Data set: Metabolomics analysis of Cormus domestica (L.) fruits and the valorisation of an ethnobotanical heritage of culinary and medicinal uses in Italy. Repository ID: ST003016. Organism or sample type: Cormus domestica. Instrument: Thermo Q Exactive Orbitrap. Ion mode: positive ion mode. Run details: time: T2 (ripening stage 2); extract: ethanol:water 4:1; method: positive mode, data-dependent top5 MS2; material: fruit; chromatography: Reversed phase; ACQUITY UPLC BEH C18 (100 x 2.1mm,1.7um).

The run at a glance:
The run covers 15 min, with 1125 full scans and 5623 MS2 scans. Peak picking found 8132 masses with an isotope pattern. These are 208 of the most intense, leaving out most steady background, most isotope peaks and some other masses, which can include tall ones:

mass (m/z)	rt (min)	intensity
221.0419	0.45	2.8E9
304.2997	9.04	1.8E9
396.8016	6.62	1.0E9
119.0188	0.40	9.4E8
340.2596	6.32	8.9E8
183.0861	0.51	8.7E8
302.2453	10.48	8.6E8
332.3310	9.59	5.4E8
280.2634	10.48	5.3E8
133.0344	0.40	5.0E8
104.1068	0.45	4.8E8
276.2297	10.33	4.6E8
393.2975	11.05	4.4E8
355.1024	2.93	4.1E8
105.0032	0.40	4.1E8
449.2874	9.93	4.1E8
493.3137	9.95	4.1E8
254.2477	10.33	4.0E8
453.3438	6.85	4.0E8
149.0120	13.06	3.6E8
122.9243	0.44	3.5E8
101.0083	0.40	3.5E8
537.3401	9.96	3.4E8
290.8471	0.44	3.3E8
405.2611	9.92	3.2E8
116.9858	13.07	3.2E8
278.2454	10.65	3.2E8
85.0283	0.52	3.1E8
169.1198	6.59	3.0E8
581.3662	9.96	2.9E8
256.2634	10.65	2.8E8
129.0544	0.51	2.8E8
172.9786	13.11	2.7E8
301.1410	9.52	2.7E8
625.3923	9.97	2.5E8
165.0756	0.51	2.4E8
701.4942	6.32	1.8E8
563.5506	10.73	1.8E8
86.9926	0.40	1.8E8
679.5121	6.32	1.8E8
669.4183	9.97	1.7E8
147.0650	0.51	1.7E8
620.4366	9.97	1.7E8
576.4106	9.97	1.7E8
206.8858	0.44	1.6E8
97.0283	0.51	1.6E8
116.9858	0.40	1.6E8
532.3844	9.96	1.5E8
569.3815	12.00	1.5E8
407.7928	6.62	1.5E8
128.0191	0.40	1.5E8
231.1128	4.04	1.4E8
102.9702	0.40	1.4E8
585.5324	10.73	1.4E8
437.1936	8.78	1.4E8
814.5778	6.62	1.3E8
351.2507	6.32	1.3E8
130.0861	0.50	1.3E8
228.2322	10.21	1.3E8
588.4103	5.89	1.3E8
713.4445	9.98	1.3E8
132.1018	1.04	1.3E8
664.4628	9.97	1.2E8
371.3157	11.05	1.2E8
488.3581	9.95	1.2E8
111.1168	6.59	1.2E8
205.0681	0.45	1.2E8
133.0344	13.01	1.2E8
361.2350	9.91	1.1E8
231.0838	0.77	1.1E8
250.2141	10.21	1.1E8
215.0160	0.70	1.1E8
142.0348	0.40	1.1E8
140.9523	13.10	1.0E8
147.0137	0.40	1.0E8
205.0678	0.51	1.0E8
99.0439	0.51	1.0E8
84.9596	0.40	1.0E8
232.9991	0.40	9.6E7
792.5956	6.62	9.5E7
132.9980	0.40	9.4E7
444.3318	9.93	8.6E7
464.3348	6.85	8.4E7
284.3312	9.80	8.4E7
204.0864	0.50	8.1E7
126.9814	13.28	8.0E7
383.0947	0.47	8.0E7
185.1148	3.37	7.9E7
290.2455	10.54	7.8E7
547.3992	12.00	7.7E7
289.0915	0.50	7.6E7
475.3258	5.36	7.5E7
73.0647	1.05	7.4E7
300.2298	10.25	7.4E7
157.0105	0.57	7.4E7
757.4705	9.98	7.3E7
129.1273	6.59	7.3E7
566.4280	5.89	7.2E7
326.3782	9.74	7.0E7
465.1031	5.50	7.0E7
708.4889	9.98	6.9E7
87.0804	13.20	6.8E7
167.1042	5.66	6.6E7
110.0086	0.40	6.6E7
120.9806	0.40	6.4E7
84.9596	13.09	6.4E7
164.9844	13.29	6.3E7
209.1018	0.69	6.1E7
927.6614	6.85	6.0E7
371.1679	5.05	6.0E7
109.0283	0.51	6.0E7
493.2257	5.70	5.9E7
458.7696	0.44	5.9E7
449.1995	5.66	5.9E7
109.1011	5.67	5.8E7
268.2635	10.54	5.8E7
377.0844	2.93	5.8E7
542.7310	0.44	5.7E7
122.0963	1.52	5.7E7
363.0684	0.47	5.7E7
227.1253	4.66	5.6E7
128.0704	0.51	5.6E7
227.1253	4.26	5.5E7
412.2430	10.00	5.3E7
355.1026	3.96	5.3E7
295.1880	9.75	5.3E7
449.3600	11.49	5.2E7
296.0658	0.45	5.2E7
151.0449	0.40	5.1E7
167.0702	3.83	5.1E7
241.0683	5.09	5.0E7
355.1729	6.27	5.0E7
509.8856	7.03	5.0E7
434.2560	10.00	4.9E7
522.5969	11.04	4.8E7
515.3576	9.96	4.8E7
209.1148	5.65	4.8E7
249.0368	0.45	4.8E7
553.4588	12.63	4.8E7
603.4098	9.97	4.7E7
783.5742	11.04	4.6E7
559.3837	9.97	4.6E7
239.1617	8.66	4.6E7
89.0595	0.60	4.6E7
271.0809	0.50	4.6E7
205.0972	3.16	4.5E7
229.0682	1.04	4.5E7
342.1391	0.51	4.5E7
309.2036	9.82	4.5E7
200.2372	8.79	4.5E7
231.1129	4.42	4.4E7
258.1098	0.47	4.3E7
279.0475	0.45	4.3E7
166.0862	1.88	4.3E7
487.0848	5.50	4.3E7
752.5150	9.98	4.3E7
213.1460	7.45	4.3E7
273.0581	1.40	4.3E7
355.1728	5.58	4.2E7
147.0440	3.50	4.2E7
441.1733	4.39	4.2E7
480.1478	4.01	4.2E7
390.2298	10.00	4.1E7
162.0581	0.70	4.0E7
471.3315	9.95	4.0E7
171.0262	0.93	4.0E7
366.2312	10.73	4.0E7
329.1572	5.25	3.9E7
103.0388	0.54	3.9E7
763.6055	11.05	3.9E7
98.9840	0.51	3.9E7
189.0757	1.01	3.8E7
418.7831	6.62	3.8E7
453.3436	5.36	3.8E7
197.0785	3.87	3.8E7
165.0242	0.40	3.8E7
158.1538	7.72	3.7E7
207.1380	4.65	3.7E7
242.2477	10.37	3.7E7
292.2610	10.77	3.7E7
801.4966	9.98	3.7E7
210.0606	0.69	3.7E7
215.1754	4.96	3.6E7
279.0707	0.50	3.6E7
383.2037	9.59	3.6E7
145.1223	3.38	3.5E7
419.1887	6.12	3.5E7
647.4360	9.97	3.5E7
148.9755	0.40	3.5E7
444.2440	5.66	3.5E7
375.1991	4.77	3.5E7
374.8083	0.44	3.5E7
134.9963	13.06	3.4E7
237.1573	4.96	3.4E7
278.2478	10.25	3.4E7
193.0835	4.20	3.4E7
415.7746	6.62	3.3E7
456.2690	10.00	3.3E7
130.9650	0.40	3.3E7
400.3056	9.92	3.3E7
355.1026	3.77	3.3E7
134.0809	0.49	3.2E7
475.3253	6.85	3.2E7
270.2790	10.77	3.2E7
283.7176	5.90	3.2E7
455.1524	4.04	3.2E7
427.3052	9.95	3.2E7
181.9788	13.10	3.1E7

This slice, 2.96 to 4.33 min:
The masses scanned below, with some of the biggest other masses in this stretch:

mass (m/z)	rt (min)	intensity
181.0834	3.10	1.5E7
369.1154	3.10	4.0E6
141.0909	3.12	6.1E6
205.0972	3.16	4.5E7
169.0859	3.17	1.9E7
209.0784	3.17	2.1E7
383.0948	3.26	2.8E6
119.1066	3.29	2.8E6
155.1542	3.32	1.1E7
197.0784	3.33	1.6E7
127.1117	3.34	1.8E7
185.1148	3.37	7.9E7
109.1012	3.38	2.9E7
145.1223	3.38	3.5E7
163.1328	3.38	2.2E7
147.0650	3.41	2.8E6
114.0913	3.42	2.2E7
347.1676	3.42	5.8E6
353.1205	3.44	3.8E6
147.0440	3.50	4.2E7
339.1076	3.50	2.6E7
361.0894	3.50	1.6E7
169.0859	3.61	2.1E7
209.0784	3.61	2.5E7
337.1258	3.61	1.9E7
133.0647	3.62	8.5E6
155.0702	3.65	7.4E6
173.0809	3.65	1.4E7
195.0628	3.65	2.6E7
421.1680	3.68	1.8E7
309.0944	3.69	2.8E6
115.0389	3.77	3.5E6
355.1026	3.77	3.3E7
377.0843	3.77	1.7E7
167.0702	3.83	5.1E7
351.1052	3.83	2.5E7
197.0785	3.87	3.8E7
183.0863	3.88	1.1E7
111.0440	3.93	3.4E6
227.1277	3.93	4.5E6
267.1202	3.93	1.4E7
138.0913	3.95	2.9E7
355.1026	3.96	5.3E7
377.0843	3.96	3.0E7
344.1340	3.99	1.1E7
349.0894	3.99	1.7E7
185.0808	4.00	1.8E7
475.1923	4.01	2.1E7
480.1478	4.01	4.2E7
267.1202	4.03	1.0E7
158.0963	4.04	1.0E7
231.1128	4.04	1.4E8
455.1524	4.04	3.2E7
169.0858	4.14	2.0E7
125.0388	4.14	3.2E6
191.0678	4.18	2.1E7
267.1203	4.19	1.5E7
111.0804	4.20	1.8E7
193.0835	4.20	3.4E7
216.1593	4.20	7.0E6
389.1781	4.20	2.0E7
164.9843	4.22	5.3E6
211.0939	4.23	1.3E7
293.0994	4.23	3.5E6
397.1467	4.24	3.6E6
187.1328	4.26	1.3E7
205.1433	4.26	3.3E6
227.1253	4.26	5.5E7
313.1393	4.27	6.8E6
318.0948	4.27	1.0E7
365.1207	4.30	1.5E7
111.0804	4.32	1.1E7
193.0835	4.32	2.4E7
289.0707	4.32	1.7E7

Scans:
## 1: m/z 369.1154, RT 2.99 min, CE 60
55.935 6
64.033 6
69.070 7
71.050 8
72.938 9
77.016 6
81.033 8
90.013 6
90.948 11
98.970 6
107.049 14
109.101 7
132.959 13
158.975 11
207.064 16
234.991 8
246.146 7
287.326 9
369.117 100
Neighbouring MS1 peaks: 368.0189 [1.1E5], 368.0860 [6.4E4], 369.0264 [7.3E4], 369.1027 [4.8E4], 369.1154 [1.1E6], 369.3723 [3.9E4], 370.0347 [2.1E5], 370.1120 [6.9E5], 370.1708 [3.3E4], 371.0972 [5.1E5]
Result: Ion formula probably C15H22NaO9+.

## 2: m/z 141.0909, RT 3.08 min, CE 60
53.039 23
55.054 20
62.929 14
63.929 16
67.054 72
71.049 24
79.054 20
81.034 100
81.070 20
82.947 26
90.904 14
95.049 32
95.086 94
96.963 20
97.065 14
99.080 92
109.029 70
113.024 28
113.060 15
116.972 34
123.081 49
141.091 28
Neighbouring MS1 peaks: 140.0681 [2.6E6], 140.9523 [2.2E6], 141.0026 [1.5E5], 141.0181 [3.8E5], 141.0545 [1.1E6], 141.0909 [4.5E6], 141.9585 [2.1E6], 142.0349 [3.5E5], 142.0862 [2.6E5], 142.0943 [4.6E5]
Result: Ion C8H13O2+, likely [M+H]+ of C8H12O2; structure open. Estimated probability 0.95.
Annotated peaks: 141.091: C8H13O2+ precursor | 123.081: C8H11O+ loss of H2O | 113.060: C6H9O2+ loss of C2H4 | 99.080: C6H11O+ loss of C2H2O | 97.065: C6H9O+ loss of C2H4O | 95.086: C7H11+ loss of CH2O2 | 95.049: C6H7O+ loss of C2H6O | 81.070: C6H9+ loss of C2H4O2 | 81.034: C5H5O+ loss of C3H8O | 79.054: C6H7+ loss of C2H6O2 | 71.049: C4H7O+ loss of C4H6O | 67.054: C5H7+ loss of C3H6O2 | 55.054: C4H7+ loss of C4H6O2 | 53.039: C4H5+ loss of C4H8O2

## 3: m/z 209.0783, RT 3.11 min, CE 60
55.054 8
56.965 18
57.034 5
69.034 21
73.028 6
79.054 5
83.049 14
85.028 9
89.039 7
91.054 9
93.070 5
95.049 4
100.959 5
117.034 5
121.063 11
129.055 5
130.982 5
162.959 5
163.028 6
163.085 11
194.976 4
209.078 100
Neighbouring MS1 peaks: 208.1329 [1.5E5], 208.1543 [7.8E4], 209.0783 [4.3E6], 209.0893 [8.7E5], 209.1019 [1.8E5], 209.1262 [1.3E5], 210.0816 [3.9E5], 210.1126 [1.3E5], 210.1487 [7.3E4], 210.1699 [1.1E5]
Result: The ion is C9H14NaO4+. Another ion of the same compound would help confirm this. Estimated probability 0.98.
Annotated peaks: 209.078: C9H14NaO4+ precursor | 129.055: C6H9O3+ loss of C3H5NaO | 121.063: C6H10NaO+ loss of C3H4O3 | 117.034: C8H5O+ | 95.049: C6H7O+ | 93.070: C7H9+ | 91.054: C7H7+ | 89.039: C7H5+ | 85.028: C4H5O2+ | 83.049: C5H7O+ | 79.054: C6H7+ | 73.028: C3H5O2+ | 69.034: C4H5O+ | 57.034: C3H5O+ | 55.054: C4H7+

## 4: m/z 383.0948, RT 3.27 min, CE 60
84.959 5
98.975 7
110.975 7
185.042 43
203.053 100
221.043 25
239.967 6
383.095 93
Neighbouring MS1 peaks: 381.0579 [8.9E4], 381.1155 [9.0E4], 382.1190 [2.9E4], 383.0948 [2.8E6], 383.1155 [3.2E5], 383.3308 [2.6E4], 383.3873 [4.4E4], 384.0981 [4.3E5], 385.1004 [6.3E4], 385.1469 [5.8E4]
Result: Ion C15H20NaO10+, likely [M+Na]+ of C15H20O10; structure open. Estimated probability 0.97.
Annotated peaks: 383.095: C15H20NaO10+ precursor | 221.043: C9H10NaO5+ | 203.053: C6H12NaO6+ | 185.042: C6H10NaO5+
Possible structures for C15H20O10 [M+Na]+ (probability): 0.11 O=C(O)C(Cc1ccc(O)c(O)c1)OC1OC(CO)C(O)C(O)C1O | 0.89 other

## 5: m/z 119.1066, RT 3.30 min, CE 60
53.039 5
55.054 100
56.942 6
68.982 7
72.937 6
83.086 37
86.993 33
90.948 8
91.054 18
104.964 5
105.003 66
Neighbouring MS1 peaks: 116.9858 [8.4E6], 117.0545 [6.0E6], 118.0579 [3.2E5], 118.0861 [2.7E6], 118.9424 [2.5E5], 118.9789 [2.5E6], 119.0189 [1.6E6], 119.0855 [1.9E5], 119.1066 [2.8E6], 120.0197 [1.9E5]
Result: Ion C6H15O2+, likely [M+H]+ of C6H14O2; structure open. Estimated probability 0.99.
Annotated peaks: 83.086: C6H11+ loss of 2 H2O | 55.054: C4H7+ | 53.039: C4H5+
Possible structures for C6H14O2 [M+H]+ (probability): 0.23 1,6-hexanediol, OCCCCCCO | 0.08 1,5-Hexanediol, CC(O)CCCCO | 0.03 1,2-Hexanediol, CCCCC(O)CO | 0.03 2,5-Hexanediol, CC(O)CCC(C)O | 0.63 other

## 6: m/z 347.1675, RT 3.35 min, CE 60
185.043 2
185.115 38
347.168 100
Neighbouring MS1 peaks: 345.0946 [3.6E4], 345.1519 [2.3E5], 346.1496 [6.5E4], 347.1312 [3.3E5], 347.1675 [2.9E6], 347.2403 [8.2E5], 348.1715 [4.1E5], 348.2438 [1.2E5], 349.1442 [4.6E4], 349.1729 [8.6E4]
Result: The ion is C14H28NaO8+. Estimated probability 0.93.
Annotated peaks: 347.168: C14H28NaO8+ precursor | 185.115: C8H18NaO3+ | 185.043: C6H10NaO5+

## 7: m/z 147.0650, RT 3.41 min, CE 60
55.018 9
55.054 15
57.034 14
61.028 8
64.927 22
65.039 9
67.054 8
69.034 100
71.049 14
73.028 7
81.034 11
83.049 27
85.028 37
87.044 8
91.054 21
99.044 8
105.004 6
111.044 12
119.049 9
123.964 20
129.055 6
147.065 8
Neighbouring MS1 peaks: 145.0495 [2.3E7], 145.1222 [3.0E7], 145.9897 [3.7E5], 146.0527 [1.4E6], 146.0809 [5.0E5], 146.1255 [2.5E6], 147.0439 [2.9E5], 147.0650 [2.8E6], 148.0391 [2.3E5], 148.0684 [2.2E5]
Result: The ion is C6H11O4+. Estimated probability 1.00.
Annotated peaks: 147.065: C6H11O4+ precursor | 129.055: C6H9O3+ loss of H2O | 111.044: C6H7O2+ loss of 2 H2O | 99.044: C5H7O2+ loss of CH4O2 | 87.044: C4H7O2+ loss of C2H4O2 | 85.028: C4H5O2+ loss of C2H6O2 | 83.049: C5H7O+ loss of CH2O2 + H2O | 81.034: C5H5O+ | 73.028: C3H5O2+ loss of C3H6O2 | 71.049: C4H7O+ loss of C2H4O3 | 69.034: C4H5O+ loss of C2H6O3 | 67.054: C5H7+ loss of CH4O4 | 65.039: C5H5+ | 61.028: C2H5O2+ loss of C4H6O2 | 57.034: C3H5O+ loss of C3H6O3 | 55.054: C4H7+ loss of C2H4O4 | 55.018: C3H3O+ loss of C3H8O3

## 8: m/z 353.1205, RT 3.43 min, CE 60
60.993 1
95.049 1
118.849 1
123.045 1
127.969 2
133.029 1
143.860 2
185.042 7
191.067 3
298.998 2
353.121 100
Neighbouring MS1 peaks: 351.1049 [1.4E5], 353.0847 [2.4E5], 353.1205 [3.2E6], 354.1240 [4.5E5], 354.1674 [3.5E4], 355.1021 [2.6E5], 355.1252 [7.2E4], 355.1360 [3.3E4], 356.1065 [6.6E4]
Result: Ion formula probably C15H22NaO8+. Estimated probability 0.85.
Annotated peaks: 353.121: C15H22NaO8+ precursor | 191.067: C9H12NaO3+ | 185.042: C6H10NaO5+ | 133.029: C8H5O2+ | 123.045: C7H7O2+ | 95.049: C6H7O+ | 60.993: CHO3+

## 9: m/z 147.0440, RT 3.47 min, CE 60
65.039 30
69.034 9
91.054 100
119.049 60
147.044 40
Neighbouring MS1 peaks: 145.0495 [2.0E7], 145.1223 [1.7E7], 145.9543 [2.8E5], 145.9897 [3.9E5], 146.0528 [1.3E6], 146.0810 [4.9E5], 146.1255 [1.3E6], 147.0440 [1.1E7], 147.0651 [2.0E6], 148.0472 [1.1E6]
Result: The ion is C9H7O2+. May be an in-source fragment. Estimated probability 1.00.
Annotated peaks: 147.044: C9H7O2+ precursor | 119.049: C8H7O+ loss of CO | 91.054: C7H7+ loss of C2O2 | 65.039: C5H5+ loss of C4H2O2

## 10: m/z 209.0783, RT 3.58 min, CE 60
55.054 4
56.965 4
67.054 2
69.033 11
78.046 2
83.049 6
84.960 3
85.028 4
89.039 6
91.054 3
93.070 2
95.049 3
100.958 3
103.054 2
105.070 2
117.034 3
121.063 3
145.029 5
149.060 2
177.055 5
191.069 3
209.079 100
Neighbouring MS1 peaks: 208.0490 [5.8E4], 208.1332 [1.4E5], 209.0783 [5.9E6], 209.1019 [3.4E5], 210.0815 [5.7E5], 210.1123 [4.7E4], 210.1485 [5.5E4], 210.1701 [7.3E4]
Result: Ion C9H14NaO4+, likely [M+Na]+ of C9H14O4; structure open. Another ion of the same compound would help confirm this. Estimated probability 0.91.
Annotated peaks: 209.079: C9H14NaO4+ precursor | 149.060: C9H9O2+ | 121.063: C6H10NaO+ loss of C3H4O3 | 117.034: C8H5O+ | 105.070: C8H9+ | 103.054: C8H7+ | 95.049: C6H7O+ | 93.070: C7H9+ | 91.054: C7H7+ | 89.039: C7H5+ | 85.028: C4H5O2+ | 83.049: C5H7O+ | 78.046: C6H6+• | 69.033: C4H5O+ | 67.054: C5H7+ | 55.054: C4H7+

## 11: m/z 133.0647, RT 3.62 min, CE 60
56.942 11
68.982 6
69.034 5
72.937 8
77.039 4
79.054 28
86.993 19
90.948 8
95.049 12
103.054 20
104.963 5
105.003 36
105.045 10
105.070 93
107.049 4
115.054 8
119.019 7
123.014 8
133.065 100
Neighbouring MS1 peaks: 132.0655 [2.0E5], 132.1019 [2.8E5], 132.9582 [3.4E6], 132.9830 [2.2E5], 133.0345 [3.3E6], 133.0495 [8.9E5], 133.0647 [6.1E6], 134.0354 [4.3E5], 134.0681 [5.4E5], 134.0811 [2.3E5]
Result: The ion is C9H9O+. Estimated probability 0.99.
Annotated peaks: 133.065: C9H9O+ precursor | 115.054: C9H7+ loss of H2O | 107.049: C7H7O+ loss of C2H2 | 105.070: C8H9+ loss of CO | 103.054: C8H7+ loss of CH2O | 95.049: C6H7O+ loss of C3H2 | 79.054: C6H7+ loss of C3H2O | 77.039: C6H5+ loss of C3H4O | 69.034: C4H5O+ loss of C5H4
Possible structures for C9H10O2 [M+H-H2O]+ (probability): 0.11 p-Coumaryl alcohol, OCC=Cc1ccc(O)cc1 | 0.03 3,4-dihydro-2H-1-benzopyran-4-ol, OC1CCOc2ccccc21 | 0.86 other

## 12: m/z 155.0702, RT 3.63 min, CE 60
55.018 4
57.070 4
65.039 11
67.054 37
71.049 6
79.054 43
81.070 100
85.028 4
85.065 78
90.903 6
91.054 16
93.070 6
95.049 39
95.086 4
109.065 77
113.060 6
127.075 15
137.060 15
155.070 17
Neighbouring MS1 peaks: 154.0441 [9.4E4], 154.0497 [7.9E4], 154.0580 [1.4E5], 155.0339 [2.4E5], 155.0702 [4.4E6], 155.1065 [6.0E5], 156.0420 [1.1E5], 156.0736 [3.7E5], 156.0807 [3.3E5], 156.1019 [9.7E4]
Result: The ion is C8H11O3+. Estimated probability 1.00.
Annotated peaks: 155.070: C8H11O3+ precursor | 137.060: C8H9O2+ loss of H2O | 127.075: C7H11O2+ loss of CO | 113.060: C6H9O2+ loss of C2H2O | 109.065: C7H9O+ loss of CH2O2 | 95.049: C6H7O+ loss of C2H4O2 | 93.070: C7H9+ loss of CH2O3 | 91.054: C7H7+ loss of CH2O2 + H2O | 85.065: C5H9O+ loss of C3H2O2 | 85.028: C4H5O2+ loss of C4H6O | 81.070: C6H9+ loss of C2H2O3 | 79.054: C6H7+ loss of C2H4O3 | 71.049: C4H7O+ loss of C4H4O2 | 67.054: C5H7+ loss of C3H4O3 | 65.039: C5H5+ loss of C3H6O3 | 57.070: C4H9+ loss of C4H2O3 | 55.018: C3H3O+

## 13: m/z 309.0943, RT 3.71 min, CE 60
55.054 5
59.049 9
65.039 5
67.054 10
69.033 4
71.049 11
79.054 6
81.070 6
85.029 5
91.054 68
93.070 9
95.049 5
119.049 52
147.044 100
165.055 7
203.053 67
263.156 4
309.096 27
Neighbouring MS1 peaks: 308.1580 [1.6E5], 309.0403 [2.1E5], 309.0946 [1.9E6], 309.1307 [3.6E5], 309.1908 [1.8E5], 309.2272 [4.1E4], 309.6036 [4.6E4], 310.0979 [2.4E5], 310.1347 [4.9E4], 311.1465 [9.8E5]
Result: Ion formula probably C13H18NaO7+. The call may need more than this one scan. Estimated probability 0.82.
Annotated peaks: 309.096: C13H18NaO7+ precursor | 203.053: C6H12NaO6+ | 165.055: C9H9O3+ | 147.044: C9H7O2+ | 119.049: C8H7O+ | 95.049: C6H7O+ | 93.070: C7H9+ | 91.054: C7H7+ | 85.029: C4H5O2+ | 81.070: C6H9+ | 79.054: C6H7+ | 71.049: C4H7O+ | 69.033: C4H5O+ | 67.054: C5H7+ | 65.039: C5H5+ | 59.049: C3H7O+ | 55.054: C4H7+

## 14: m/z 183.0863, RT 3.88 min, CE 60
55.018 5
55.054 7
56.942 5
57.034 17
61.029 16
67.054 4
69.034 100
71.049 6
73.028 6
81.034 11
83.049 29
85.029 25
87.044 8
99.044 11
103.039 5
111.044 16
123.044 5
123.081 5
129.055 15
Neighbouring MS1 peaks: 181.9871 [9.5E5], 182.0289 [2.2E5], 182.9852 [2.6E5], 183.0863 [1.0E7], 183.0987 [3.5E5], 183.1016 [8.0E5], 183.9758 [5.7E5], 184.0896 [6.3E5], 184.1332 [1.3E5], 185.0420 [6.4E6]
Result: C6H14O6, [M+H]+: Mannitol or an isomer (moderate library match). OC(CO)C(O)C(O)C(O)CO.
Annotated peaks: 129.055: C6H9O3+ loss of 3 H2O | 111.044: C6H7O2+ | 103.039: C4H7O3+ | 99.044: C5H7O2+ | 87.044: C4H7O2+ | 85.029: C4H5O2+ | 83.049: C5H7O+ | 81.034: C5H5O+ | 73.028: C3H5O2+ | 71.049: C4H7O+ | 69.034: C4H5O+ | 67.054: C5H7+ | 61.029: C2H5O2+ | 57.034: C3H5O+ | 55.054: C4H7+ | 55.018: C3H3O+

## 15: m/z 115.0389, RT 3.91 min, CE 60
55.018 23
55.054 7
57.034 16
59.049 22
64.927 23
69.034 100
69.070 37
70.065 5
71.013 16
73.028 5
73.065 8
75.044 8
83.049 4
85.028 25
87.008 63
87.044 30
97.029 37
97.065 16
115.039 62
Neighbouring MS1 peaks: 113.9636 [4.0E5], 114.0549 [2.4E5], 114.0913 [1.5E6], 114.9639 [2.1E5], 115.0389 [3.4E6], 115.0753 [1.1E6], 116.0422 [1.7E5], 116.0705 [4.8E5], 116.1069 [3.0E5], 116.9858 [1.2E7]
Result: The ion is C5H7O3+. Estimated probability 1.00.
Annotated peaks: 115.039: C5H7O3+ precursor | 97.029: C5H5O2+ loss of H2O | 87.044: C4H7O2+ loss of CO | 87.008: C3H3O3+ loss of C2H4 | 85.028: C4H5O2+ loss of CH2O | 73.028: C3H5O2+ loss of C2H2O | 71.013: C3H3O2+ loss of C2H4O | 69.034: C4H5O+ loss of CH2O2 | 59.049: C3H7O+ loss of C2O2 | 57.034: C3H5O+ loss of C2H2O2 | 55.018: C3H3O+ loss of C2H4O2

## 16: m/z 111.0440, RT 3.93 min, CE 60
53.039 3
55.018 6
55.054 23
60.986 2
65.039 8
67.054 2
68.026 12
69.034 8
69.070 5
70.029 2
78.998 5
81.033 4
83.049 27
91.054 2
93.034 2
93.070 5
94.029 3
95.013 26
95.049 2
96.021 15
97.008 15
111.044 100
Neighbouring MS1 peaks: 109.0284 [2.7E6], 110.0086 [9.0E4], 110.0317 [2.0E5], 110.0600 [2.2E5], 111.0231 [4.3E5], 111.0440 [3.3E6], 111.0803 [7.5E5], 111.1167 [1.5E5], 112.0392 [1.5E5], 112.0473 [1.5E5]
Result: The ion is C6H7O2+. Estimated probability 1.00.
Annotated peaks: 111.044: C6H7O2+ precursor | 96.021: C5H4O2+• | 95.013: C5H3O2+ loss of CH4 | 93.034: C6H5O+ loss of H2O | 83.049: C5H7O+ loss of CO | 81.033: C5H5O+ loss of CH2O | 69.034: C4H5O+ loss of C2H2O | 67.054: C5H7+ loss of CO2 | 65.039: C5H5+ loss of CH2O2 | 55.054: C4H7+ loss of C2O2 | 55.018: C3H3O+ loss of C3H4O | 53.039: C4H5+ loss of C2H2O2

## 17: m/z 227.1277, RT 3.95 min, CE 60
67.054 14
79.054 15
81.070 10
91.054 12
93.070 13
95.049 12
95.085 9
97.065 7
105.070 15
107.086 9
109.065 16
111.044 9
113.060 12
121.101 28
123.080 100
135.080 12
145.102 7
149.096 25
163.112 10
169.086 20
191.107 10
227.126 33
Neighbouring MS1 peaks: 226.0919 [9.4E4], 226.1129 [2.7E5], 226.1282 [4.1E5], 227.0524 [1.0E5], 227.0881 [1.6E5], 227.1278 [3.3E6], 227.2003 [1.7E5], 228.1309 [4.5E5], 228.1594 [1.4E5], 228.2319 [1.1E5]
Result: The ion is C12H19O4+. Estimated probability 1.00.
Annotated peaks: 227.126: C12H19O4+ precursor | 191.107: C12H15O2+ loss of 2 H2O | 169.086: C9H13O3+ loss of C3H6O | 163.112: C11H15O+ loss of CH2O2 + H2O | 149.096: C10H13O+ loss of C2H6O3 | 145.102: C11H13+ | 135.080: C9H11O+ loss of C3H8O3 | 123.080: C8H11O+ | 121.101: C9H13+ | 113.060: C6H9O2+ | 111.044: C6H7O2+ | 109.065: C7H9O+ | 107.086: C8H11+ | 105.070: C8H9+ | 97.065: C6H9O+ | 95.085: C7H11+ | 95.049: C6H7O+ | 93.070: C7H9+ | 91.054: C7H7+ | 81.070: C6H9+ | 79.054: C6H7+ | 67.054: C5H7+

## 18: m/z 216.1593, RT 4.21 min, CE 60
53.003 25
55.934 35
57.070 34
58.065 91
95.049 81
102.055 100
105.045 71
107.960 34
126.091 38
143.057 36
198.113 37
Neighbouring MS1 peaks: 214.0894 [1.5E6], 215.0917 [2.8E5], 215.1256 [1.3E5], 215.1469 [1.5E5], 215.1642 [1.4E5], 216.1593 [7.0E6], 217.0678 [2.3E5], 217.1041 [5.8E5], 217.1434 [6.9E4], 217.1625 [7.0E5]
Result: Ion formula probably C11H22NO3+. Estimated probability 0.79.
Annotated peaks: 126.091: C7H12NO+ loss of C4H10O2 | 102.055: C4H8NO2+ | 95.049: C6H7O+ | 58.065: C3H8N+ | 57.070: C4H9+ | 53.003: C3HO+

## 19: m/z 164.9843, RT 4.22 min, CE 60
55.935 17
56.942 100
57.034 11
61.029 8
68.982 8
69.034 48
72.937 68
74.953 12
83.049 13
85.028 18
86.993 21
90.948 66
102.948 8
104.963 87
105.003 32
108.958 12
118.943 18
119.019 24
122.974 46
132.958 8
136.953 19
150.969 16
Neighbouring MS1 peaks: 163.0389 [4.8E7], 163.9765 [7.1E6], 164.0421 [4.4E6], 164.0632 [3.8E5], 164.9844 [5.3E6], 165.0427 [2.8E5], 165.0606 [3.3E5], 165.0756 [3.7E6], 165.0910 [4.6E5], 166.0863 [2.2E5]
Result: Precursor loses C2H2O to 122.974, C2H4O2 to 104.963. Low-mass fragments fit 85.028 C4H5O2+, 69.034 C4H5O+, 61.029 C2H5O2+, 57.034 C3H5O+. The spectrum may be mixed.

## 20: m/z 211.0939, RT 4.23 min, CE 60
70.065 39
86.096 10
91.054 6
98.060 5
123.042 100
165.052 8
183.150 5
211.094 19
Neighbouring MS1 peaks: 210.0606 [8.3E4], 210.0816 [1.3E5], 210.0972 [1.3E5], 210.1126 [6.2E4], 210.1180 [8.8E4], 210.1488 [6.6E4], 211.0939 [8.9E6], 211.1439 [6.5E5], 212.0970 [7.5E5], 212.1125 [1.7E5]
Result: Low-mass fragments fit 70.065 C4H8N+. Often a marker: 70.065 (proline immonium); isomers are possible.

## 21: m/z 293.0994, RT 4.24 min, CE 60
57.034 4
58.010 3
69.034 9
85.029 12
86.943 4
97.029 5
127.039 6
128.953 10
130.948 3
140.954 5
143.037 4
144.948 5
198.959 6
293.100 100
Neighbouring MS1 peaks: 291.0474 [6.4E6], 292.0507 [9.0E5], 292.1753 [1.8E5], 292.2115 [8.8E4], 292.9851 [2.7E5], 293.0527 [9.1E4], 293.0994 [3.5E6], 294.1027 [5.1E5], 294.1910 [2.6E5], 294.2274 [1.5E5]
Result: Ion formula probably C13H18NaO6+.

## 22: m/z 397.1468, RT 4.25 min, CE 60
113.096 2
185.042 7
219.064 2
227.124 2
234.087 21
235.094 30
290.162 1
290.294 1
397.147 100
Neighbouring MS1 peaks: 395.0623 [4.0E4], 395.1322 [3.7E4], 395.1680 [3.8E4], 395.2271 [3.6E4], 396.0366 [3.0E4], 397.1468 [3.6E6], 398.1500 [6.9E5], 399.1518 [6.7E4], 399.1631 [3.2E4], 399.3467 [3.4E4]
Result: Tentatively Dihydrosyringin, COc1cc(CCCO)cc(OC)c1OC1OC(CO)C(O)C(O)C1O or a related isomer (C17H26O9, [M+Na]+). Estimated probability 0.53.
Annotated peaks: 397.147: C17H26NaO9+ precursor | 235.094: C11H16NaO4+ | 234.087: C11H15NaO4+• | 219.064: C10H12NaO4+ | 185.042: C6H10NaO5+ | 113.096: C7H13O+

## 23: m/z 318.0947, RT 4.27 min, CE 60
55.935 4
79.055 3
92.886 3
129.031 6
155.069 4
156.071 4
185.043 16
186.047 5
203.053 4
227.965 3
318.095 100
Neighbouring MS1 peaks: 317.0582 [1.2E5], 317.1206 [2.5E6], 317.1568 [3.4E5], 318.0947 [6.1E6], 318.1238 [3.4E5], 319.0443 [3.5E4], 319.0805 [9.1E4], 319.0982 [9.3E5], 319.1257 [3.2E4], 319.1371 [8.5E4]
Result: Tentatively Prulaurasin, N#CC(OC1OC(CO)C(O)C(O)C1O)c1ccccc1 or a related isomer (C14H17NO6, [M+Na]+). Estimated probability 0.53.
Annotated peaks: 318.095: C14H17NNaO6+ precursor | 203.053: C6H12NaO6+ | 185.043: C6H10NaO5+ | 155.069: C6H12NaO3+ | 129.031: C7H6NaO+ | 79.055: C6H7+
Possible structures for C14H17NO6 [M+Na]+ (probability): 0.47 Prulaurasin, N#CC(OC1OC(CO)C(O)C(O)C1O)c1ccccc1 | 0.53 other

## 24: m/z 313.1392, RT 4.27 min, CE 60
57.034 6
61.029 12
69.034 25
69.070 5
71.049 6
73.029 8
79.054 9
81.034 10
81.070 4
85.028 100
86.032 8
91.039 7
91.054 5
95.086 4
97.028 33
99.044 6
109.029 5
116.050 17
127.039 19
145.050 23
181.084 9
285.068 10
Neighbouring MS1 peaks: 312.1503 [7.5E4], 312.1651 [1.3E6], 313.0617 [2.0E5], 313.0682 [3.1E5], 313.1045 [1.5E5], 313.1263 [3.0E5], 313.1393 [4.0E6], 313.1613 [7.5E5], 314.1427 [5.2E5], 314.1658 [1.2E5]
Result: Appears at about the same time as scan 23, and together they fit one molecule, C14H17NO6, as [M+Na]+ there and [M+NH4]+ here. Tentatively Prulaurasin, N#CC(OC1OC(CO)C(O)C(O)C1O)c1ccccc1 or a related isomer (C14H17NO6, [M+NH4]+). Estimated probability 0.58.
Annotated peaks: 145.050: C6H9O4+ | 127.039: C6H7O3+ | 116.050: C8H6N+ | 109.029: C6H5O2+ | 99.044: C5H7O2+ | 97.028: C5H5O2+ | 95.086: C7H11+ | 91.054: C7H7+ | 91.039: C3H7O3+ | 85.028: C4H5O2+ | 81.070: C6H9+ | 81.034: C5H5O+ | 79.054: C6H7+ | 73.029: C3H5O2+ | 71.049: C4H7O+ | 69.070: C5H9+ | 69.034: C4H5O+ | 61.029: C2H5O2+ | 57.034: C3H5O+

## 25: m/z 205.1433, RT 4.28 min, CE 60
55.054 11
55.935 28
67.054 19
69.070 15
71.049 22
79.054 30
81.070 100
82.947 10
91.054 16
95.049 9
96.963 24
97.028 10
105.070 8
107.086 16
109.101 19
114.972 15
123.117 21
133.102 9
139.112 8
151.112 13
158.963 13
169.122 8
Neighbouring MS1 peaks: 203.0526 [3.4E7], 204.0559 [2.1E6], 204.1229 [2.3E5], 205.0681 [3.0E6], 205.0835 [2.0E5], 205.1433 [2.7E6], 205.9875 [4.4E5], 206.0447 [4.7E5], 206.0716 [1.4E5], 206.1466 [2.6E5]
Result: Ion C10H21O4+, likely [M+H]+ of C10H20O4; structure open. Estimated probability 0.87. The spectrum may be mixed.
Annotated peaks: 169.122: C10H17O2+ loss of 2 H2O | 151.112: C10H15O+ loss of 3 H2O | 139.112: C9H15O+ | 133.102: C10H13+ | 123.117: C9H15+ | 109.101: C8H13+ | 107.086: C8H11+ | 105.070: C8H9+ | 97.028: C5H5O2+ | 95.049: C6H7O+ | 91.054: C7H7+ | 81.070: C6H9+ | 79.054: C6H7+ | 71.049: C4H7O+ | 69.070: C5H9+ | 67.054: C5H7+ | 55.054: C4H7+

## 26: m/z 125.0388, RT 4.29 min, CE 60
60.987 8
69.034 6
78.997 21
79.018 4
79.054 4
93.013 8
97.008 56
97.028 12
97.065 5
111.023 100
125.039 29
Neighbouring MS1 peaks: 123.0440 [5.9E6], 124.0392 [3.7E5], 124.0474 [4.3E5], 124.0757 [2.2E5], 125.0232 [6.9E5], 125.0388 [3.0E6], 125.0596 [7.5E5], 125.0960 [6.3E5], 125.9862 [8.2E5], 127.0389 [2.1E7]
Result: Probably not a sample metabolite as such: aluminium adduct ion, AlC2H10O4+. Estimated probability 0.86.

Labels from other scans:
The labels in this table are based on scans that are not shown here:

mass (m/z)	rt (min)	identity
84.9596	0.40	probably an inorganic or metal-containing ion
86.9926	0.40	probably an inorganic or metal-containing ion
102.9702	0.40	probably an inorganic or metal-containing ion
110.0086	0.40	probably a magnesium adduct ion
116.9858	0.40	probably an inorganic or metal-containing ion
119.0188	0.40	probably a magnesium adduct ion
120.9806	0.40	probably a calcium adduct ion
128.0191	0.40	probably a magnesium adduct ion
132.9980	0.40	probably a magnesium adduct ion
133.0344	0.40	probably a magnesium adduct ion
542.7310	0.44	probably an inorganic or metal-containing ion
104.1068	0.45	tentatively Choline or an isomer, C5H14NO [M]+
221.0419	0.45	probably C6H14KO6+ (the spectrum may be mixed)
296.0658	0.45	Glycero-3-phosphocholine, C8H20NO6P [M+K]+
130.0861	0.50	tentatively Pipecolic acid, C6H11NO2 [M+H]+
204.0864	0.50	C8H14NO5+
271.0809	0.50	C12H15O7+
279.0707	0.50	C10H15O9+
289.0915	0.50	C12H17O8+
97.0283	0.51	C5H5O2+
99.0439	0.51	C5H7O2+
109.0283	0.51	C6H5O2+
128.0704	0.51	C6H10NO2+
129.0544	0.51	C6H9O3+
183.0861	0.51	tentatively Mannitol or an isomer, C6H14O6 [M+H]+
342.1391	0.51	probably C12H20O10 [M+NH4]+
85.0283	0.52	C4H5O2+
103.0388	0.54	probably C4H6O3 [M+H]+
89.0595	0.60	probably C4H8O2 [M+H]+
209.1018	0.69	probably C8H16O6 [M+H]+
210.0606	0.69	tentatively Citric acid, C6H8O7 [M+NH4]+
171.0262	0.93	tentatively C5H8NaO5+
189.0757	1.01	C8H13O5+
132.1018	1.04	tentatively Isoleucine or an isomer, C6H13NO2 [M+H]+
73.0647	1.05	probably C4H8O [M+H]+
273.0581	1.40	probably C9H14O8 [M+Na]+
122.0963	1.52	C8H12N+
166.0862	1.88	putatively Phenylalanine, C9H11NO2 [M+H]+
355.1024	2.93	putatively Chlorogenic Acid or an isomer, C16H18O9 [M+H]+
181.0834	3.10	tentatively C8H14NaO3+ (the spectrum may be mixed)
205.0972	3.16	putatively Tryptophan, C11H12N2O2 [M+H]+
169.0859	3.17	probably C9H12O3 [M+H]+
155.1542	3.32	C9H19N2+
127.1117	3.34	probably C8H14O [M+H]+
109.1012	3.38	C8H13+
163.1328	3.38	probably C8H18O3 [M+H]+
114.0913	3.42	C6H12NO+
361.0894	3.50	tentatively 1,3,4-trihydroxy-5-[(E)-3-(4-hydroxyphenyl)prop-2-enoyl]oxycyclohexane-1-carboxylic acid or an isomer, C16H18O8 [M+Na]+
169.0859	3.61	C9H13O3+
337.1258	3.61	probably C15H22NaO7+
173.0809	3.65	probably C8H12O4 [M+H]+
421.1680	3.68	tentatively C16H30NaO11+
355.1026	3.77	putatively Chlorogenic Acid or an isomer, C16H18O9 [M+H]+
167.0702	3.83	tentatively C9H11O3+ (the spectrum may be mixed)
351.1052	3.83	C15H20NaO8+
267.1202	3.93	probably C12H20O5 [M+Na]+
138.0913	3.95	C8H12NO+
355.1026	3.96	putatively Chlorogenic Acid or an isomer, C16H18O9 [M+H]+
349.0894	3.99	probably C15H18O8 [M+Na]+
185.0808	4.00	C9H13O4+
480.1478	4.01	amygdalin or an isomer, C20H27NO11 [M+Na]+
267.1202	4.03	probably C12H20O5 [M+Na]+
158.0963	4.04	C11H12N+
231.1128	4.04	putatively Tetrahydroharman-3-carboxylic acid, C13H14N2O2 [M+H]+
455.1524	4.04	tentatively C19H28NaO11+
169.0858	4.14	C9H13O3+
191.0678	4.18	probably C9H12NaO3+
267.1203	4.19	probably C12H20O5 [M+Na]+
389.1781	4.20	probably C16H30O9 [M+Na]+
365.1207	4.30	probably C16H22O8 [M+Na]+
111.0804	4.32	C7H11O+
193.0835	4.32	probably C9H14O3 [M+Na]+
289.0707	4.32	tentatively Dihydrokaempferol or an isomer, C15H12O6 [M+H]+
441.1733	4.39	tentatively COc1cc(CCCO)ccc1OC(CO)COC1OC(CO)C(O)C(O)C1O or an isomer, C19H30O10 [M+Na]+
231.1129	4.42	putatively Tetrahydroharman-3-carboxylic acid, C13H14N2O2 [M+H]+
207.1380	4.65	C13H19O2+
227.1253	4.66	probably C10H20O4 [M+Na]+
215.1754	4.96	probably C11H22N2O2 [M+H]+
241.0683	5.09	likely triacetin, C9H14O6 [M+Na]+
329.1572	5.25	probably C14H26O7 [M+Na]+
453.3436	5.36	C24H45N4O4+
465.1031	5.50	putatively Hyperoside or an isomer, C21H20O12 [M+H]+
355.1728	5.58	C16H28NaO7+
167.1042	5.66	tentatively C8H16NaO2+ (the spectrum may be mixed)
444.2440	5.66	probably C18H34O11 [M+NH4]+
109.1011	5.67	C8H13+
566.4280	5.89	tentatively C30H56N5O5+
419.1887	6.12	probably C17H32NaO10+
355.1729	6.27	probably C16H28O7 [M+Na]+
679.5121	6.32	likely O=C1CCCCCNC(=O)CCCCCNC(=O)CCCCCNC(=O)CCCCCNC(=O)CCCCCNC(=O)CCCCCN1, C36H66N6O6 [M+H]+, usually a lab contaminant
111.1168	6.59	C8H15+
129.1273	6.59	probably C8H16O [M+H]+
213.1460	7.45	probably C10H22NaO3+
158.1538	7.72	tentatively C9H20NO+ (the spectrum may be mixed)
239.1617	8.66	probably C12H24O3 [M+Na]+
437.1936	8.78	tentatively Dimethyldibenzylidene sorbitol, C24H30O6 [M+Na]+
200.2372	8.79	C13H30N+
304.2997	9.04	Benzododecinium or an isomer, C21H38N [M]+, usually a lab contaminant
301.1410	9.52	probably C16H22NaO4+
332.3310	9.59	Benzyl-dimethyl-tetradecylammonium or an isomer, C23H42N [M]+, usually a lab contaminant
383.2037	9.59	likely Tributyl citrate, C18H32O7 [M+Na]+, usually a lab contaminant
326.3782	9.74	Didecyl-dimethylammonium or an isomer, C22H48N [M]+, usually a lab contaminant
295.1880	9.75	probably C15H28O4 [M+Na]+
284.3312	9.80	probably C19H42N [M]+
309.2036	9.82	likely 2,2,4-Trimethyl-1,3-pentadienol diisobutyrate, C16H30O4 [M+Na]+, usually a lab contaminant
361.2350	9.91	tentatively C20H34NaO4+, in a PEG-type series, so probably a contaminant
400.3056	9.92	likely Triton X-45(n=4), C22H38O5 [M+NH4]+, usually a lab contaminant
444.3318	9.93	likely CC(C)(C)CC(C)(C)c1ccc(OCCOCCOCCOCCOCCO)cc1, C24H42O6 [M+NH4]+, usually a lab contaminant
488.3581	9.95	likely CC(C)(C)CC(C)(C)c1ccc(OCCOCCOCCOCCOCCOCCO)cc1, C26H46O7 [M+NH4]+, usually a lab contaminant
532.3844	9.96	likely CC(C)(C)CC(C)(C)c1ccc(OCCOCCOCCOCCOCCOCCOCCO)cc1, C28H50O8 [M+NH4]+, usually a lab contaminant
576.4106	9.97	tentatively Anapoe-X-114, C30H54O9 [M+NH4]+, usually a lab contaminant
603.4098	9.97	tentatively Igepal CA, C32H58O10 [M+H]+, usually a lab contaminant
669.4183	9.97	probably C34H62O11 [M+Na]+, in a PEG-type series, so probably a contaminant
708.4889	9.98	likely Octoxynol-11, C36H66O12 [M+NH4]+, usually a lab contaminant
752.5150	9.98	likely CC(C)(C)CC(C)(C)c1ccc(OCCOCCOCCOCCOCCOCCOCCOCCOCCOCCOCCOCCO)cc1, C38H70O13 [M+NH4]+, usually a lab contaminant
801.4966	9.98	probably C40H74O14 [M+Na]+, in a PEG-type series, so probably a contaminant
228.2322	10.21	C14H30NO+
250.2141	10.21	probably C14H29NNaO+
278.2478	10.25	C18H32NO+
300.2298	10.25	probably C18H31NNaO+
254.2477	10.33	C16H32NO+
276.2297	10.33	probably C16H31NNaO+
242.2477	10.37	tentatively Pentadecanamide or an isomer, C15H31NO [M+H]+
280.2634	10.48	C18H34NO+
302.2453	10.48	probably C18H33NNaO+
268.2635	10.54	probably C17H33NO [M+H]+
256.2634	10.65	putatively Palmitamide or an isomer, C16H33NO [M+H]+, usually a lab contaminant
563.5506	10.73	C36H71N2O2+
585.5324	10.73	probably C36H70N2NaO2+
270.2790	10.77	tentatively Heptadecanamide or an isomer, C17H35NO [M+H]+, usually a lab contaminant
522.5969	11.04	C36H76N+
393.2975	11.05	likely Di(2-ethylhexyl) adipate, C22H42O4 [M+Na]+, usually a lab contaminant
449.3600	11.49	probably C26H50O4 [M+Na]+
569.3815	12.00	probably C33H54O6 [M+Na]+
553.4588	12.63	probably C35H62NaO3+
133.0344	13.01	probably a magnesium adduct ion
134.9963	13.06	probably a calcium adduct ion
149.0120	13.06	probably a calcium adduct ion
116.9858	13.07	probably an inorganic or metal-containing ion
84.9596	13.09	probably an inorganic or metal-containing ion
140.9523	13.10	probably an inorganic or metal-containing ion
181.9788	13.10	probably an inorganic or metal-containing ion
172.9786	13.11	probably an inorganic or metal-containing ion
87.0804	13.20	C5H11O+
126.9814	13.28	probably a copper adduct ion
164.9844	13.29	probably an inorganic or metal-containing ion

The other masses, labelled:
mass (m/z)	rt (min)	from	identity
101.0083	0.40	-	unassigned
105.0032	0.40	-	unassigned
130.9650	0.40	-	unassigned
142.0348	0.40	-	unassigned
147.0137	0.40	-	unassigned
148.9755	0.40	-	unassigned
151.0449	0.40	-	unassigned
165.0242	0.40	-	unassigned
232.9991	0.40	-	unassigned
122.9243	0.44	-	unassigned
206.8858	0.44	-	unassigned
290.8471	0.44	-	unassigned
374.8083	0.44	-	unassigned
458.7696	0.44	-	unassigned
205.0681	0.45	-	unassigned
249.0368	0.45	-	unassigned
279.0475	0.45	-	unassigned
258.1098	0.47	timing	probably [M+H]+ of the molecule that gives 296.0658 (Glycero-3-phosphocholine)
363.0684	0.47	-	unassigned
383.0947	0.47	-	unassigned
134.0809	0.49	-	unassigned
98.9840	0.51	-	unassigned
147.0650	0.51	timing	probably [M+H-2H2O]+ of the molecule that gives 183.0861 (tentatively Mannitol or an isomer)
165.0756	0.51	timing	probably [M+H-H2O]+ of the molecule that gives 183.0861 (tentatively Mannitol or an isomer)
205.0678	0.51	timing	probably [M+Na]+ of the molecule that gives 183.0861 (tentatively Mannitol or an isomer)
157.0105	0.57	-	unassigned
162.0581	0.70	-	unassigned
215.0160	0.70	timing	probably [M+Na]+ of the molecule that gives 210.0606 (tentatively Citric acid)
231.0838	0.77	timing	probably [M+Na]+ of the molecule that gives 209.1018 (C8H16O6)
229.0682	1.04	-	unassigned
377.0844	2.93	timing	probably [M+Na]+ of the molecule that gives 355.1024 (putatively Chlorogenic Acid or an isomer)
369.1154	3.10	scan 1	tentatively C15H22NaO9+
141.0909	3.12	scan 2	probably C8H12O2 [M+H]+
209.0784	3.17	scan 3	probably C9H14NaO4+
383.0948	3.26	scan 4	probably C15H20O10 [M+Na]+
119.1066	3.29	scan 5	probably C6H14O2 [M+H]+
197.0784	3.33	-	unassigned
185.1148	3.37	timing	probably [M+Na]+ of the molecule that gives 163.1328 (C8H18O3)
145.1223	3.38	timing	probably [M+H-H2O]+ of the molecule that gives 163.1328 (C8H18O3)
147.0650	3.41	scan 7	C6H11O4+
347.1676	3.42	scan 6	C14H28NaO8+
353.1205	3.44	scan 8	tentatively C15H22NaO8+
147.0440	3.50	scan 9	C9H7O2+
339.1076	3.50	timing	probably [M+H]+ of the molecule that gives 361.0894 (C16H18O8)
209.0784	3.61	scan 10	probably C9H14O4 [M+Na]+
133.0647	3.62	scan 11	C9H9O+
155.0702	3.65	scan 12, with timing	probably [M+H-H2O]+ of the molecule that gives 173.0809 (C8H12O4)
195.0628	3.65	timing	probably [M+Na]+ of the molecule that gives 173.0809 (C8H12O4)
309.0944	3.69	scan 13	tentatively C13H18NaO7+
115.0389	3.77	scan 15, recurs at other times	C5H7O3+ (perhaps background, or a peak's tail)
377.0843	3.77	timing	probably [M+Na]+ of the molecule that gives 355.1026 (putatively Chlorogenic Acid or an isomer)
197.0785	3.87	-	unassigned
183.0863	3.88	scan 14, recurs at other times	tentatively Mannitol or an isomer, C6H14O6 [M+H]+ (perhaps background, or a peak's tail)
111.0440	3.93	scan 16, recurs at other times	C6H7O2+ (perhaps background, or a peak's tail)
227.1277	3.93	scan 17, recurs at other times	C12H19O4+ (perhaps background, or a peak's tail)
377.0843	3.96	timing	probably [M+Na]+ of the molecule that gives 355.1026 (putatively Chlorogenic Acid or an isomer)
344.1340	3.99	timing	probably [M+NH4]+ of the molecule that gives 349.0894 (C15H18O8)
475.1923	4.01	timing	probably [M+NH4]+ of the molecule that gives 480.1478 (amygdalin or an isomer)
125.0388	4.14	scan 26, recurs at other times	probably an aluminium adduct ion (perhaps background, or a peak's tail)
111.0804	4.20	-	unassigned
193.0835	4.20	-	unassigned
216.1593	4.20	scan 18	tentatively C11H22NO3+
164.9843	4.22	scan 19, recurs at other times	unassigned (perhaps background, or a peak's tail)
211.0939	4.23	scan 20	unassigned
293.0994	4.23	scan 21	tentatively C13H18NaO6+
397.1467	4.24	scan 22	tentatively Dihydrosyringin or an isomer, C17H26O9 [M+Na]+
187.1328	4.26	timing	probably [M+H-H2O]+ of the molecule that gives 205.1433 (C10H20O4)
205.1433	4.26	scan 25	probably C10H20O4 [M+H]+ (the spectrum may be mixed)
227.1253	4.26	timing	probably [M+Na]+ of the molecule that gives 205.1433 (C10H20O4)
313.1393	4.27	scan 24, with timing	probably [M+NH4]+ of the molecule that gives 318.0948 (tentatively Prulaurasin or an isomer)
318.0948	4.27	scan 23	tentatively Prulaurasin or an isomer, C14H17NO6 [M+Na]+
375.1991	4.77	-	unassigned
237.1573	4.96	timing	probably [M+Na]+ of the molecule that gives 215.1754 (C11H22N2O2)
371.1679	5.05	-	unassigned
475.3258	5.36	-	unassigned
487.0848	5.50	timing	probably [M+Na]+ of the molecule that gives 465.1031 (putatively Hyperoside or an isomer)
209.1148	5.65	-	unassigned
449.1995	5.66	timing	probably [M+Na]+ of the molecule that gives 444.2440 (C18H34O11)
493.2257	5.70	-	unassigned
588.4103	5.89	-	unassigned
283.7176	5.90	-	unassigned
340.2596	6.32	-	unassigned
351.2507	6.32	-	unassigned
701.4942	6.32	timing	probably [M+Na]+ of the molecule that gives 679.5121 (C36H66N6O6), usually a lab contaminant
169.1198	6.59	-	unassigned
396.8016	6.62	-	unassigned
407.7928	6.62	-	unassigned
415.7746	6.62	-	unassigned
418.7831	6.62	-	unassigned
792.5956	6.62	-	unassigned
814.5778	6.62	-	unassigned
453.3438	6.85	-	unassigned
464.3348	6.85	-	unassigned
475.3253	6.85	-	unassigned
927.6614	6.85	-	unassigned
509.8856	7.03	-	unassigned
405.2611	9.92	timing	probably [M+Na]+ of the molecule that gives 400.3056 (likely Triton X-45(n=4)), usually a lab contaminant
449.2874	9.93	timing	probably [M+Na]+ of the molecule that gives 444.3318 (likely CC(C)(C)CC(C)(C)c1ccc(OCCOCCOCCOCCOCCO)cc1), usually a lab contaminant
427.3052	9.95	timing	probably [M+H]+ of the molecule that gives 444.3318 (likely CC(C)(C)CC(C)(C)c1ccc(OCCOCCOCCOCCOCCO)cc1), usually a lab contaminant
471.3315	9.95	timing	probably [M+H]+ of the molecule that gives 488.3581 (C26H46O7), usually a lab contaminant
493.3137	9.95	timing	probably [M+Na]+ of the molecule that gives 488.3581 (C26H46O7), usually a lab contaminant
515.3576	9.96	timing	probably [M+H]+ of the molecule that gives 532.3844 (C28H50O8), usually a lab contaminant
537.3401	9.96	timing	probably [M+Na]+ of the molecule that gives 532.3844 (C28H50O8), usually a lab contaminant
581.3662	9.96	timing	probably [M+Na]+ of the molecule that gives 576.4106 (tentatively Anapoe-X-114), usually a lab contaminant
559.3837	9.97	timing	probably [M+H]+ of the molecule that gives 576.4106 (tentatively Anapoe-X-114), usually a lab contaminant
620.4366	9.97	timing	probably [M+NH4]+ of the molecule that gives 603.4098 (tentatively Igepal CA), usually a lab contaminant
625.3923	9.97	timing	probably [M+Na]+ of the molecule that gives 603.4098 (tentatively Igepal CA), usually a lab contaminant
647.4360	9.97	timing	probably [M+H]+ of the molecule that gives 669.4183 (C34H62O11), in a PEG-type series, so probably a contaminant
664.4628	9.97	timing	probably [M+NH4]+ of the molecule that gives 669.4183 (C34H62O11), in a PEG-type series, so probably a contaminant
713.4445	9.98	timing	probably [M+Na]+ of the molecule that gives 708.4889 (likely Octoxynol-11), usually a lab contaminant
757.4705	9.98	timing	probably [M+Na]+ of the molecule that gives 752.5150 (C38H70O13), usually a lab contaminant
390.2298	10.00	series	probably an ethoxylated polymer, in a series with steps of C2H4O
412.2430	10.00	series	probably an ethoxylated polymer, in a series with steps of C2H4O
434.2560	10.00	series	probably an ethoxylated polymer, in a series with steps of C2H4O
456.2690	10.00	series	probably an ethoxylated polymer, in a series with steps of C2H4O
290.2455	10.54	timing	probably [M+Na]+ of the molecule that gives 268.2635 (C17H33NO)
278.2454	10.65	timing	probably [M+Na]+ of the molecule that gives 256.2634 (putatively Palmitamide or an isomer), usually a lab contaminant
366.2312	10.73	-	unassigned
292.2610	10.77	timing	probably [M+Na]+ of the molecule that gives 270.2790 (tentatively Heptadecanamide or an isomer), usually a lab contaminant
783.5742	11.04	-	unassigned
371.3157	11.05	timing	probably [M+H]+ of the molecule that gives 393.2975 (likely Di(2-ethylhexyl) adipate), usually a lab contaminant
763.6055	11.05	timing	probably [2M+Na]+ of the molecule that gives 393.2975 (likely Di(2-ethylhexyl) adipate), usually a lab contaminant
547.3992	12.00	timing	probably [M+H]+ of the molecule that gives 569.3815 (C33H54O6)

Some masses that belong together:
- At 0.45 min, 2 masses probably come from one molecule, Glycero-3-phosphocholine (C8H20NO6P): 296.0658 [M+K]+ and 258.1098 [M+H]+.
- At 0.51 min, 4 masses probably come from one molecule, tentatively Mannitol or an isomer (C6H14O6): 183.0861 [M+H]+, 205.0678 [M+Na]+, 165.0756 [M+H-H2O]+ and 147.0650 [M+H-2H2O]+.
- At 0.69 min, 2 masses probably come from one molecule, tentatively Citric acid (C6H8O7): 210.0606 [M+NH4]+ and 215.0160 [M+Na]+.
- At 0.69 min, 2 masses probably come from one molecule, C8H16O6: 209.1018 [M+H]+ and 231.0838 [M+Na]+.
- At 2.93 min, 2 masses probably come from one molecule, putatively Chlorogenic Acid or an isomer (C16H18O9): 355.1024 [M+H]+ and 377.0844 [M+Na]+.
- At 3.38 min, 3 masses probably come from one molecule, C8H18O3: 163.1328 [M+H]+, 185.1148 [M+Na]+ and 145.1223 [M+H-H2O]+.
- At 3.50 min, 2 masses probably come from one molecule, tentatively 1,3,4-trihydroxy-5-[(E)-3-(4-hydroxyphenyl)prop-2-enoyl]oxycyclohexane-1-carboxylic acid or an isomer (C16H18O8): 361.0894 [M+Na]+ and 339.1076 [M+H]+.
- At 3.65 min, 3 masses probably come from one molecule, C8H12O4: 173.0809 [M+H]+, 195.0628 [M+Na]+ and 155.0702 [M+H-H2O]+.
- At 3.77 min, 2 masses probably come from one molecule, putatively Chlorogenic Acid or an isomer (C16H18O9): 355.1026 [M+H]+ and 377.0843 [M+Na]+.
- At 3.96 min, 2 masses probably come from one molecule, putatively Chlorogenic Acid or an isomer (C16H18O9): 355.1026 [M+H]+ and 377.0843 [M+Na]+.
- At 3.99 min, 2 masses probably come from one molecule, C15H18O8: 349.0894 [M+Na]+ and 344.1340 [M+NH4]+.
- At 4.01 min, 2 masses probably come from one molecule, amygdalin or an isomer (C20H27NO11): 480.1478 [M+Na]+ and 475.1923 [M+NH4]+.
- At 4.26 min, 3 masses probably come from one molecule, C10H20O4: 205.1433 [M+H]+, 227.1253 [M+Na]+ and 187.1328 [M+H-H2O]+.
- At 4.27 min, 2 masses probably come from one molecule, tentatively Prulaurasin or an isomer (C14H17NO6): 318.0948 [M+Na]+ and 313.1393 [M+NH4]+.
- At 4.96 min, 2 masses probably come from one molecule, C11H22N2O2: 215.1754 [M+H]+ and 237.1573 [M+Na]+.
- At 5.50 min, 2 masses probably come from one molecule, putatively Hyperoside or an isomer (C21H20O12): 465.1031 [M+H]+ and 487.0848 [M+Na]+.
- At 5.66 min, 2 masses probably come from one molecule, C18H34O11: 444.2440 [M+NH4]+ and 449.1995 [M+Na]+.
- At 6.32 min, 2 masses probably come from one molecule, likely O=C1CCCCCNC(=O)CCCCCNC(=O)CCCCCNC(=O)CCCCCNC(=O)CCCCCNC(=O)CCCCCN1 (C36H66N6O6), usually a lab contaminant: 679.5121 [M+H]+ and 701.4942 [M+Na]+.
- At 9.92 min, 2 masses probably come from one molecule, likely Triton X-45(n=4) (C22H38O5), usually a lab contaminant: 400.3056 [M+NH4]+ and 405.2611 [M+Na]+.
- At 9.93 min, 3 masses probably come from one molecule, likely CC(C)(C)CC(C)(C)c1ccc(OCCOCCOCCOCCOCCO)cc1 (C24H42O6), usually a lab contaminant: 444.3318 [M+NH4]+, 427.3052 [M+H]+ and 449.2874 [M+Na]+.
- At 9.95 min, 3 masses probably come from one molecule, likely CC(C)(C)CC(C)(C)c1ccc(OCCOCCOCCOCCOCCOCCO)cc1 (C26H46O7), usually a lab contaminant: 488.3581 [M+NH4]+, 471.3315 [M+H]+ and 493.3137 [M+Na]+.
- At 9.96 min, 3 masses probably come from one molecule, likely CC(C)(C)CC(C)(C)c1ccc(OCCOCCOCCOCCOCCOCCOCCO)cc1 (C28H50O8), usually a lab contaminant: 532.3844 [M+NH4]+, 515.3576 [M+H]+ and 537.3401 [M+Na]+.
- At 9.97 min, 3 masses probably come from one molecule, tentatively Anapoe-X-114 (C30H54O9), usually a lab contaminant: 576.4106 [M+NH4]+, 559.3837 [M+H]+ and 581.3662 [M+Na]+.
- At 9.97 min, 3 masses probably come from one molecule, tentatively Igepal CA (C32H58O10), usually a lab contaminant: 603.4098 [M+H]+, 625.3923 [M+Na]+ and 620.4366 [M+NH4]+.
- At 9.97 min, 3 masses probably come from one molecule, C34H62O11, in a PEG-type series, so probably a contaminant: 669.4183 [M+Na]+, 647.4360 [M+H]+ and 664.4628 [M+NH4]+.
- At 9.98 min, 2 masses probably come from one molecule, likely Octoxynol-11 (C36H66O12), usually a lab contaminant: 708.4889 [M+NH4]+ and 713.4445 [M+Na]+.
- At 9.98 min, 2 masses probably come from one molecule, likely CC(C)(C)CC(C)(C)c1ccc(OCCOCCOCCOCCOCCOCCOCCOCCOCCOCCOCCOCCO)cc1 (C38H70O13), usually a lab contaminant: 752.5150 [M+NH4]+ and 757.4705 [M+Na]+.
- At 10.54 min, 2 masses probably come from one molecule, C17H33NO: 268.2635 [M+H]+ and 290.2455 [M+Na]+.
- At 10.65 min, 2 masses probably come from one molecule, putatively Palmitamide or an isomer (C16H33NO), usually a lab contaminant: 256.2634 [M+H]+ and 278.2454 [M+Na]+.
- At 10.77 min, 2 masses probably come from one molecule, tentatively Heptadecanamide or an isomer (C17H35NO), usually a lab contaminant: 270.2790 [M+H]+ and 292.2610 [M+Na]+.
- At 11.05 min, 3 masses probably come from one molecule, likely Di(2-ethylhexyl) adipate (C22H42O4), usually a lab contaminant: 393.2975 [M+Na]+, 371.3157 [M+H]+ and 763.6055 [2M+Na]+.
- At 12.00 min, 2 masses probably come from one molecule, C33H54O6: 569.3815 [M+Na]+ and 547.3992 [M+H]+.